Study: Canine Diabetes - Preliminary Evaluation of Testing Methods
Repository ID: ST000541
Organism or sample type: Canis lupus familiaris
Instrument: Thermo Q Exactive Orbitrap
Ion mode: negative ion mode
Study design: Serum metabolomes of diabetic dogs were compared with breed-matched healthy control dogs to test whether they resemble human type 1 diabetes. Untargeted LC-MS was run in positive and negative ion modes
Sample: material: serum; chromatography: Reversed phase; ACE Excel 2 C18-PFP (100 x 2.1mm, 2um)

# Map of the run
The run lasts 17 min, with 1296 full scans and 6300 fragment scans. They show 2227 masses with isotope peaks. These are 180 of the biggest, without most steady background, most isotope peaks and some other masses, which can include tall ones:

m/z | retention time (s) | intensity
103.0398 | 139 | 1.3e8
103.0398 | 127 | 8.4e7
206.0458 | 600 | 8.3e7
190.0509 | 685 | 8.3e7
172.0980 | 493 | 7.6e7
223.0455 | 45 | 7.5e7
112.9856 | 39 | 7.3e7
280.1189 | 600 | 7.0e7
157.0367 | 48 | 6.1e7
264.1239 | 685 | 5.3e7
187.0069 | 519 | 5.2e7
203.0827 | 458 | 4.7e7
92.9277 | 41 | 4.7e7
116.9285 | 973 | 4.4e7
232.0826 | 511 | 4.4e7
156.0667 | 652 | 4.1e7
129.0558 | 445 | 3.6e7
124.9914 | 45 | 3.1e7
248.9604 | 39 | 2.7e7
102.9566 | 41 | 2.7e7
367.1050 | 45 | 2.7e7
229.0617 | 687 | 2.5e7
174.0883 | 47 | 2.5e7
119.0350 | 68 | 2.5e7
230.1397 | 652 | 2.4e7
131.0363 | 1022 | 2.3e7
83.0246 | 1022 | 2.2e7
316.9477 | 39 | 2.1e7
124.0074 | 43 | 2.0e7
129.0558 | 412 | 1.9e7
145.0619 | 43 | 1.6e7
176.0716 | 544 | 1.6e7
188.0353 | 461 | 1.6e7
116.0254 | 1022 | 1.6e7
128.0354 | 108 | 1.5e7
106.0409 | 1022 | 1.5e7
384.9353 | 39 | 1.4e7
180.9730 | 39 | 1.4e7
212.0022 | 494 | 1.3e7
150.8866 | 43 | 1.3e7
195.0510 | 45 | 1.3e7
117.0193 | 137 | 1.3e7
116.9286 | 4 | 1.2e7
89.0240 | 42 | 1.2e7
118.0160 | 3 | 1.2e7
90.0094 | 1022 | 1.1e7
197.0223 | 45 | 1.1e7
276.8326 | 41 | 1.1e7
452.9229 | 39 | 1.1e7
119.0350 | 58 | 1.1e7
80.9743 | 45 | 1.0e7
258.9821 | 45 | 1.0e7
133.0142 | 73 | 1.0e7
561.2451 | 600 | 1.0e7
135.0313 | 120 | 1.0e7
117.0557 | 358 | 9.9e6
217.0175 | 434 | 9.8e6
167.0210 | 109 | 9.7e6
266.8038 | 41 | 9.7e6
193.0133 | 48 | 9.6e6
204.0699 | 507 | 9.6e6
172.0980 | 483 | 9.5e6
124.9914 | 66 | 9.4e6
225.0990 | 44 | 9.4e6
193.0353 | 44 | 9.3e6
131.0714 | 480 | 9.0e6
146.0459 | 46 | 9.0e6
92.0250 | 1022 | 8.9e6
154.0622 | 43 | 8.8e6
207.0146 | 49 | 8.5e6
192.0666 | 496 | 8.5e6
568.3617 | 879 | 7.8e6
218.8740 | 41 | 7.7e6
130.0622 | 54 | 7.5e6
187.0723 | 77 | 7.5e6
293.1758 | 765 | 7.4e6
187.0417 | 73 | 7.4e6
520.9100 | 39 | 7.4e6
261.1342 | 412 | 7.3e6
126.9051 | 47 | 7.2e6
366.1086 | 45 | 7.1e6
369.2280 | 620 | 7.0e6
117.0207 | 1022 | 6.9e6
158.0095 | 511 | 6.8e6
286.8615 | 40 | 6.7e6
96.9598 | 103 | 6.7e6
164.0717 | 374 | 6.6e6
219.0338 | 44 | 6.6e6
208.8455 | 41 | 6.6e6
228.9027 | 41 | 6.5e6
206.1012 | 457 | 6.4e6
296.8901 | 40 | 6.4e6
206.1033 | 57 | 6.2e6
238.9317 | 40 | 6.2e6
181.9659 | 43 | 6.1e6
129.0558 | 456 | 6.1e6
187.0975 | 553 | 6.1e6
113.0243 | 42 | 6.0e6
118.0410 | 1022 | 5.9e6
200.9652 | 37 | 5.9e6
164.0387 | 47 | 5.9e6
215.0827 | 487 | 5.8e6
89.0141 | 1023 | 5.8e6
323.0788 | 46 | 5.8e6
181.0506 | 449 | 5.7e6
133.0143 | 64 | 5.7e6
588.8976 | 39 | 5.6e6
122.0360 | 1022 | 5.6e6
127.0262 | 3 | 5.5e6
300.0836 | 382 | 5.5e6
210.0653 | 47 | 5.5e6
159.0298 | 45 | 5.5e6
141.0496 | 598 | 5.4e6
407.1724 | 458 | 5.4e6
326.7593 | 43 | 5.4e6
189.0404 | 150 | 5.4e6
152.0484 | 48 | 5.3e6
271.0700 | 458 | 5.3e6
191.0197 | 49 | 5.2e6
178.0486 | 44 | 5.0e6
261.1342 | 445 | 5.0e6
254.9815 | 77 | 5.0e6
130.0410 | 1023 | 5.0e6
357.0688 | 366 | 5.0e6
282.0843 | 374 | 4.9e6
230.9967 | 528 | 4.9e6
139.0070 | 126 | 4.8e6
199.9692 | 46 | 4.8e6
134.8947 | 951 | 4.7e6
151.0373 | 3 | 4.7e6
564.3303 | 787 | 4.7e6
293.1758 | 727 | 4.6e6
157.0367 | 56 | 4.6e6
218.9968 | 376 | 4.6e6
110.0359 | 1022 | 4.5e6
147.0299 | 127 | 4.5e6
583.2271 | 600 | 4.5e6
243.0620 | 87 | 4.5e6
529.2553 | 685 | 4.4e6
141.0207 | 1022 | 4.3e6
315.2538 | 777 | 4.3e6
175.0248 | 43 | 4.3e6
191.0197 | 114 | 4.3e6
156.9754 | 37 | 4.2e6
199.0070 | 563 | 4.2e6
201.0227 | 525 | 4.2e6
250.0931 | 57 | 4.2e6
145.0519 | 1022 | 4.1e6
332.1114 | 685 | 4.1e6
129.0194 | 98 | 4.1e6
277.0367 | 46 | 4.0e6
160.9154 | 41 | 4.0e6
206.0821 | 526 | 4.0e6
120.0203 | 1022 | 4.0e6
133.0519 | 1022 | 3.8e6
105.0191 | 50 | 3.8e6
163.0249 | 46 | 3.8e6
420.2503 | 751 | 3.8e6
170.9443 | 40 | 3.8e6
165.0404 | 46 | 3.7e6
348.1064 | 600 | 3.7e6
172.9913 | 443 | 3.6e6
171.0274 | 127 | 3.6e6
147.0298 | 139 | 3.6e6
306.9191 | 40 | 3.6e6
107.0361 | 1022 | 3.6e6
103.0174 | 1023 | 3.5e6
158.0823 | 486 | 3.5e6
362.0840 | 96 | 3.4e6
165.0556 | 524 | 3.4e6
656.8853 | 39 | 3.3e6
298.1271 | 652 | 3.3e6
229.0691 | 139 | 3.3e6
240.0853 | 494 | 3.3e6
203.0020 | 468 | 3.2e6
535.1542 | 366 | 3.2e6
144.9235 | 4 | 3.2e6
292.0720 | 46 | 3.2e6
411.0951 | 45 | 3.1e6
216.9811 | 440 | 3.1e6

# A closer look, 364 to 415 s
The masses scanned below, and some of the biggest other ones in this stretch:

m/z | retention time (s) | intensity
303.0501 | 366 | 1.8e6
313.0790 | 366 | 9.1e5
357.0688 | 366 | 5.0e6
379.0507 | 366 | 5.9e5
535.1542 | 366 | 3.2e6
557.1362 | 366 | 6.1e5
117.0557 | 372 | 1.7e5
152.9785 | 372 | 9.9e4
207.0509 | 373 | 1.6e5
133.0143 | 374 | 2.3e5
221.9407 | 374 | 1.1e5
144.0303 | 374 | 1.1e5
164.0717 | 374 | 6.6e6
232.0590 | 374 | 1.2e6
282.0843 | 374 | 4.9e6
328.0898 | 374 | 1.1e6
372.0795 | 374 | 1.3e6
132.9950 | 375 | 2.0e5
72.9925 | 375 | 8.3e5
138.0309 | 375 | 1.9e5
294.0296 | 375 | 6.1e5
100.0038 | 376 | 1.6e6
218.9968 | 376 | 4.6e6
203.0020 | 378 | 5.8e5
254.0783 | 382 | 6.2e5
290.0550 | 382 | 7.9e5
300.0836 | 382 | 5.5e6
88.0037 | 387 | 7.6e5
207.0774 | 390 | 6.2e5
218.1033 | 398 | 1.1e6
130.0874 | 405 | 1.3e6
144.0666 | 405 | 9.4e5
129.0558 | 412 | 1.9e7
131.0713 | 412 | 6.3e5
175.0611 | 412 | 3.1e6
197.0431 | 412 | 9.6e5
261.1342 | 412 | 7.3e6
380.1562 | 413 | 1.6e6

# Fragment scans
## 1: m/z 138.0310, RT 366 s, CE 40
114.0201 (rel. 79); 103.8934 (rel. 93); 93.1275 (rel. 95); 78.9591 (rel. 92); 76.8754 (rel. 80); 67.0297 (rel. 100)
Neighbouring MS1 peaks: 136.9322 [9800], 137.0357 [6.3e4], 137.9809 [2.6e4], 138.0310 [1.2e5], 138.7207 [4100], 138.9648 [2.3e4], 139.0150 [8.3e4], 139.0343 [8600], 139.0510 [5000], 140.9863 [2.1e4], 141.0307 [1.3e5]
Tentative composition C5H4N3O2-. Some main peaks are unassigned, so the spectrum may be mixed.

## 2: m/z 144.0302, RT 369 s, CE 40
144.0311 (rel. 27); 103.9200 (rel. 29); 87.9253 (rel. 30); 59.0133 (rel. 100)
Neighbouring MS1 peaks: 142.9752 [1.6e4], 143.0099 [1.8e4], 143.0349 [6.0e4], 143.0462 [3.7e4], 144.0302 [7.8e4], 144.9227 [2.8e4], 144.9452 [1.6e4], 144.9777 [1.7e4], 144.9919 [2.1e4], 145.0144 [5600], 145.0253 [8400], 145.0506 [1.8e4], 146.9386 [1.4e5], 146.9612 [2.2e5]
Ion formula C5H6NO4-; adduct and structure open.

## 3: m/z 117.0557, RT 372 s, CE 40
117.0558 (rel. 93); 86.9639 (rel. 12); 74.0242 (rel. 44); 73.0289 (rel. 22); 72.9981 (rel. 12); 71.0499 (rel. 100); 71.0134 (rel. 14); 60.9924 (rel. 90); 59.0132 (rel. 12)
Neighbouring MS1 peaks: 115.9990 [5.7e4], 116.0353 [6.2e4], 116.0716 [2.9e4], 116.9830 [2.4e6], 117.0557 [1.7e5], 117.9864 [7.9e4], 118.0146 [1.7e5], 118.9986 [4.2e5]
Ion formula C5H9O3-; adduct and structure open.

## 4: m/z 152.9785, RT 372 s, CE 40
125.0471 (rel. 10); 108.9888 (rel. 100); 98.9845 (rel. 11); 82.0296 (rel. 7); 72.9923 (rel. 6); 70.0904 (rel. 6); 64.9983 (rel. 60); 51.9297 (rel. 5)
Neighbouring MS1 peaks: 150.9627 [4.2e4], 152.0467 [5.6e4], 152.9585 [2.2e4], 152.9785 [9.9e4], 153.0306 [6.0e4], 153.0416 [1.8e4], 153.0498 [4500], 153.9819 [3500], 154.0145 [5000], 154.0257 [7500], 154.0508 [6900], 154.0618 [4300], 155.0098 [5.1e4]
Precursor loses CO2 to 108.9888. No formula scored well. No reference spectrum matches. The spectrum may be mixed.

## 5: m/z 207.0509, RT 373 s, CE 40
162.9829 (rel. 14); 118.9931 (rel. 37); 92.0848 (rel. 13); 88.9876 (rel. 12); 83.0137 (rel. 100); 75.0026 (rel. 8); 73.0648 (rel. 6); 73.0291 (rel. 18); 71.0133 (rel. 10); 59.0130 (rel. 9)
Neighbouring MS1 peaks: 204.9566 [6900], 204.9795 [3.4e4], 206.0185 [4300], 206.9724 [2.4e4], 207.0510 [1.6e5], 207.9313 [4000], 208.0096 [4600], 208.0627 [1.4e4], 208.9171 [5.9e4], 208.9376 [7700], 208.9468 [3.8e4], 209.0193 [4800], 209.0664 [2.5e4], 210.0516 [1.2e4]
Ion formula C7H11O7-; adduct and structure open.

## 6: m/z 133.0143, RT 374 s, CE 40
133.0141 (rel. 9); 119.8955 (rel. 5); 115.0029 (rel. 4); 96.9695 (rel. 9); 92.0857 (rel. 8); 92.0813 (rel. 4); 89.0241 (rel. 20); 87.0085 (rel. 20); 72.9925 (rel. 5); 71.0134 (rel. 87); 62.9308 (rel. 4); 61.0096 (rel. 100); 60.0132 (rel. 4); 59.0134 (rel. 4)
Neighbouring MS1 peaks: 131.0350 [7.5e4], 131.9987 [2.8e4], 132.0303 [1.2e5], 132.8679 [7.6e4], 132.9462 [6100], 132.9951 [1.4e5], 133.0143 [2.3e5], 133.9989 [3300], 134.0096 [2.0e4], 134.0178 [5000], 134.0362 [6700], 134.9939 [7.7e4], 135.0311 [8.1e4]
Precursor loses CO2 to 89.0241, CH2O2 to 87.0085. Ion formula C4H5O5-; adduct and structure open.

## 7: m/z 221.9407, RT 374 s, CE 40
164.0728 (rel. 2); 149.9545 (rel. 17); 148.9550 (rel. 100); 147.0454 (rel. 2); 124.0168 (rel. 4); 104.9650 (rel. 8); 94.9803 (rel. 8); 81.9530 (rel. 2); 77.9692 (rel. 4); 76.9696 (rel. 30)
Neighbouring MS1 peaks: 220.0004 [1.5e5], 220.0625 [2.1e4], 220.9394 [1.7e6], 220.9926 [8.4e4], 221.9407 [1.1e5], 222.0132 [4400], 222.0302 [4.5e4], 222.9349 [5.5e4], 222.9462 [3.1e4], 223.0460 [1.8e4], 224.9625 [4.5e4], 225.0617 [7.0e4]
Reads as inorganic or metal-containing ion.

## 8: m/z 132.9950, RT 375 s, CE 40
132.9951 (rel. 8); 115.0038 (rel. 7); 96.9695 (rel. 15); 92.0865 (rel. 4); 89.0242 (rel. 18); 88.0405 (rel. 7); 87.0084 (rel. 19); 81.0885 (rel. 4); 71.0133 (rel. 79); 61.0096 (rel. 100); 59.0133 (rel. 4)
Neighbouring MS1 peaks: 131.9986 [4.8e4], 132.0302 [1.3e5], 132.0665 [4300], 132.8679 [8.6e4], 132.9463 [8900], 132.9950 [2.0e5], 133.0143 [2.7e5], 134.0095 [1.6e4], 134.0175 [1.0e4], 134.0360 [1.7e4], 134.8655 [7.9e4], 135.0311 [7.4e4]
No formula scored well. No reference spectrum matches. The spectrum may be mixed.

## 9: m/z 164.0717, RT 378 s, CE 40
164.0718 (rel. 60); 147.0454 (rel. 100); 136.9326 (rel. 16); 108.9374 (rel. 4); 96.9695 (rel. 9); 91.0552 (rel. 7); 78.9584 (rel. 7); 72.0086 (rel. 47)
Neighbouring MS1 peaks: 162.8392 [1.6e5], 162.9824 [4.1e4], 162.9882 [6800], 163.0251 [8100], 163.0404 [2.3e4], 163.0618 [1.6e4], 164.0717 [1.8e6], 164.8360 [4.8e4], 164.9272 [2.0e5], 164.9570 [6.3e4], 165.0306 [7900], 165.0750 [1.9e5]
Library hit: Phenylalanine; C9H11NO2; [M-H]-; NC(Cc1ccccc1)C(=O)O. Belongs to Organic acids and derivatives / Carboxylic acids and derivatives.

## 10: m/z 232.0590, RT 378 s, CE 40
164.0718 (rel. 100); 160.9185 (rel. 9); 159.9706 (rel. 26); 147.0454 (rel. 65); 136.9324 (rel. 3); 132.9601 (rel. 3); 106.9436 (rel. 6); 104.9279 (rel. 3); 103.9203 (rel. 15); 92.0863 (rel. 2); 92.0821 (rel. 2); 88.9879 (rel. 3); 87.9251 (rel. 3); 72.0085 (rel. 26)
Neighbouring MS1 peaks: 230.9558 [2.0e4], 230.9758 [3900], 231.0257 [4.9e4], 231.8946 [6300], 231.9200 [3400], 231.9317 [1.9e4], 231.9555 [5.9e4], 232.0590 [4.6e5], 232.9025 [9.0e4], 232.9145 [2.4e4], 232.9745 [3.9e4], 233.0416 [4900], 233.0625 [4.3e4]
Comes out with scan 9, and the two masses fit one molecule, C9H11NO2, as [M-H]- there and [M-H+HCOONa]- here. Best structure, with high confidence: Phenylalanine, NC(Cc1ccccc1)C(=O)O (C9H11NO2, [M-H+HCOONa]-). Class: Carboxylic acids and derivatives. Another ion of the same compound would help confirm this.

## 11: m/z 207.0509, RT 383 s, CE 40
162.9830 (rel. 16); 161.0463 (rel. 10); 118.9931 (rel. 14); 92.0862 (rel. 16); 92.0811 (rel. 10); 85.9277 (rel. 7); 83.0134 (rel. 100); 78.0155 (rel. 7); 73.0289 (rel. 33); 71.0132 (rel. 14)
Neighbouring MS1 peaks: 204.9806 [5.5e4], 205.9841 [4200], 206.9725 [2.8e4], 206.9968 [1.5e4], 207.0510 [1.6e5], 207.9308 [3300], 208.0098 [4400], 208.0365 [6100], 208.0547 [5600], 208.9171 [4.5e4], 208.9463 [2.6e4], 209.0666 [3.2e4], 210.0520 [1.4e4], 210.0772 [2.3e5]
Ion formula C7H11O7-; adduct and structure open.

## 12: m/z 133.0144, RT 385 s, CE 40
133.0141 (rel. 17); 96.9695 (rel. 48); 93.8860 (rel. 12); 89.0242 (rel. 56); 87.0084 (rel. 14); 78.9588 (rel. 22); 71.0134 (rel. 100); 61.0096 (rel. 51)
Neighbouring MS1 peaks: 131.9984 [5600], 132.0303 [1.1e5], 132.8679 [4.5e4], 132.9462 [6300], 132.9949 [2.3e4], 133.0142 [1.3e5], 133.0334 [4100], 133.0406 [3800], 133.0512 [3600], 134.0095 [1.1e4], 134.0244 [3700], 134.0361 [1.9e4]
Ion formula C4H5O5-; adduct and structure open.

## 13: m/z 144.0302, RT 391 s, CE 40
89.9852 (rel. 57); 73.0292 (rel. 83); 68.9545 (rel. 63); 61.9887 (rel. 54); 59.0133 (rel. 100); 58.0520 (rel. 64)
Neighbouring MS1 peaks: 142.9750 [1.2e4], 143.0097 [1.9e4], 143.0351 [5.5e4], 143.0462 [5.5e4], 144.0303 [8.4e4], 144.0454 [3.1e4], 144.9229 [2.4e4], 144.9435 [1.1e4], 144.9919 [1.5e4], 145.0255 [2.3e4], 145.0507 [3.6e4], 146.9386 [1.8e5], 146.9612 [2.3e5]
Ion formula C5H6NO4-; adduct and structure open.

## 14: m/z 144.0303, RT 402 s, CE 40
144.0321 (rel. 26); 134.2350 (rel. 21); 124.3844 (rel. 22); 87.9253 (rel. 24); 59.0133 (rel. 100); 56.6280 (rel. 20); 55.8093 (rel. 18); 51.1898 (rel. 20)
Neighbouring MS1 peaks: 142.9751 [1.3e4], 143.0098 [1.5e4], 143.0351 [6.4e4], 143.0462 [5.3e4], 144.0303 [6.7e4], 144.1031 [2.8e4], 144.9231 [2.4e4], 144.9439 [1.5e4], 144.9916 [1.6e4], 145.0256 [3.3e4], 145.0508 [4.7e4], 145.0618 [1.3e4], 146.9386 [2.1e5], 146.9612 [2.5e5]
Ion formula C5H6NO4-; adduct and structure open. A better scan would help confirm this. Some main peaks are unassigned, so the spectrum may be mixed.

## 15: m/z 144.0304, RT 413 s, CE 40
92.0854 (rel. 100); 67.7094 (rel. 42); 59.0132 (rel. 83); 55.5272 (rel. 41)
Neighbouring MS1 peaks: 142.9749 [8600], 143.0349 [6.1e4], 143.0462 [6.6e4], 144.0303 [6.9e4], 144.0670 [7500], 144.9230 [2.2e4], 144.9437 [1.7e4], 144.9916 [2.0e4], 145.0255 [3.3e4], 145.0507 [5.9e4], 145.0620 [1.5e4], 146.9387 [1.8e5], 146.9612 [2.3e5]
Ion formula C5H6NO4-; adduct and structure open. A better scan would help confirm this. Some main peaks are unassigned, so the spectrum may be mixed.

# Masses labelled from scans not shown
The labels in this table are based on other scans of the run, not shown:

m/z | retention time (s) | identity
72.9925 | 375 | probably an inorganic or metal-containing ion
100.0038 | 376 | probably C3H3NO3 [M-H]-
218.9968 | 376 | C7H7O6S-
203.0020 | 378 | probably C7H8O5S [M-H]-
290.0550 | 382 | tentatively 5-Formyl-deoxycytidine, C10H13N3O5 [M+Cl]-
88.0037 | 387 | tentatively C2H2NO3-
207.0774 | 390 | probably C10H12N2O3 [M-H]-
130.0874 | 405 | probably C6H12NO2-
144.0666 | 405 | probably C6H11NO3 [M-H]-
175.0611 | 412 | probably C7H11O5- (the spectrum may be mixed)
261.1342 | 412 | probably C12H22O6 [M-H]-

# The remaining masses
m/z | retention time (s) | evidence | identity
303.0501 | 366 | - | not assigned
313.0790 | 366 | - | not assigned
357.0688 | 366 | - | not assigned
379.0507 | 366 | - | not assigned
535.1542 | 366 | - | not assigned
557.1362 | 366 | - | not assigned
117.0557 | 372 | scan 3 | C5H9O3-
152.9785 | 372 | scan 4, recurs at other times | not assigned (perhaps background, or a peak's tail)
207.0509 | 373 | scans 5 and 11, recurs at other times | C7H11O7- (perhaps background, or a peak's tail)
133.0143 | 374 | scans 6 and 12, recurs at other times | C4H5O5- (perhaps background, or a peak's tail)
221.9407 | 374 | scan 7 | probably an inorganic or metal-containing ion
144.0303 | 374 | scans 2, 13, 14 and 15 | C5H6NO4-
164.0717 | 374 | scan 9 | putatively Phenylalanine, C9H11NO2 [M-H]-
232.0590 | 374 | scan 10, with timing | probably [M-H+HCOONa]- of the molecule that gives 164.0717 (putatively Phenylalanine)
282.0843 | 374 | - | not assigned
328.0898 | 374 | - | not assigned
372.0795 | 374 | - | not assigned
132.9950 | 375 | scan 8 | not assigned
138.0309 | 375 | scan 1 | tentatively C5H4N3O2- (the spectrum may be mixed)
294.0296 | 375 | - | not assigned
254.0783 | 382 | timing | probably [M-H]- of the molecule that gives 290.0550 (tentatively 5-Formyl-deoxycytidine)
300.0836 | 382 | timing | probably [M+HCOO]- of the molecule that gives 290.0550 (tentatively 5-Formyl-deoxycytidine)
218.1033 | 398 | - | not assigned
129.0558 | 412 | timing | probably [M-H]- of the molecule that gives 175.0611 (C6H10O3)
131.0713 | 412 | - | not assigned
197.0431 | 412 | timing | probably [M-H+HCOONa]- of the molecule that gives 175.0611 (C6H10O3)
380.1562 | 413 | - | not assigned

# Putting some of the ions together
- At 374 s, 2 masses probably come from one molecule, putatively Phenylalanine (C9H11NO2): 164.0717 [M-H]- and 232.0590 [M-H+HCOONa]-.
- At 382 s, 3 masses probably come from one molecule, tentatively 5-Formyl-deoxycytidine (C10H13N3O5): 290.0550 [M+Cl]-, 254.0783 [M-H]- and 300.0836 [M+HCOO]-.
- At 412 s, 3 masses probably come from one molecule, C6H10O3: 175.0611 [M+HCOO]-, 129.0558 [M-H]- and 197.0431 [M-H+HCOONa]-.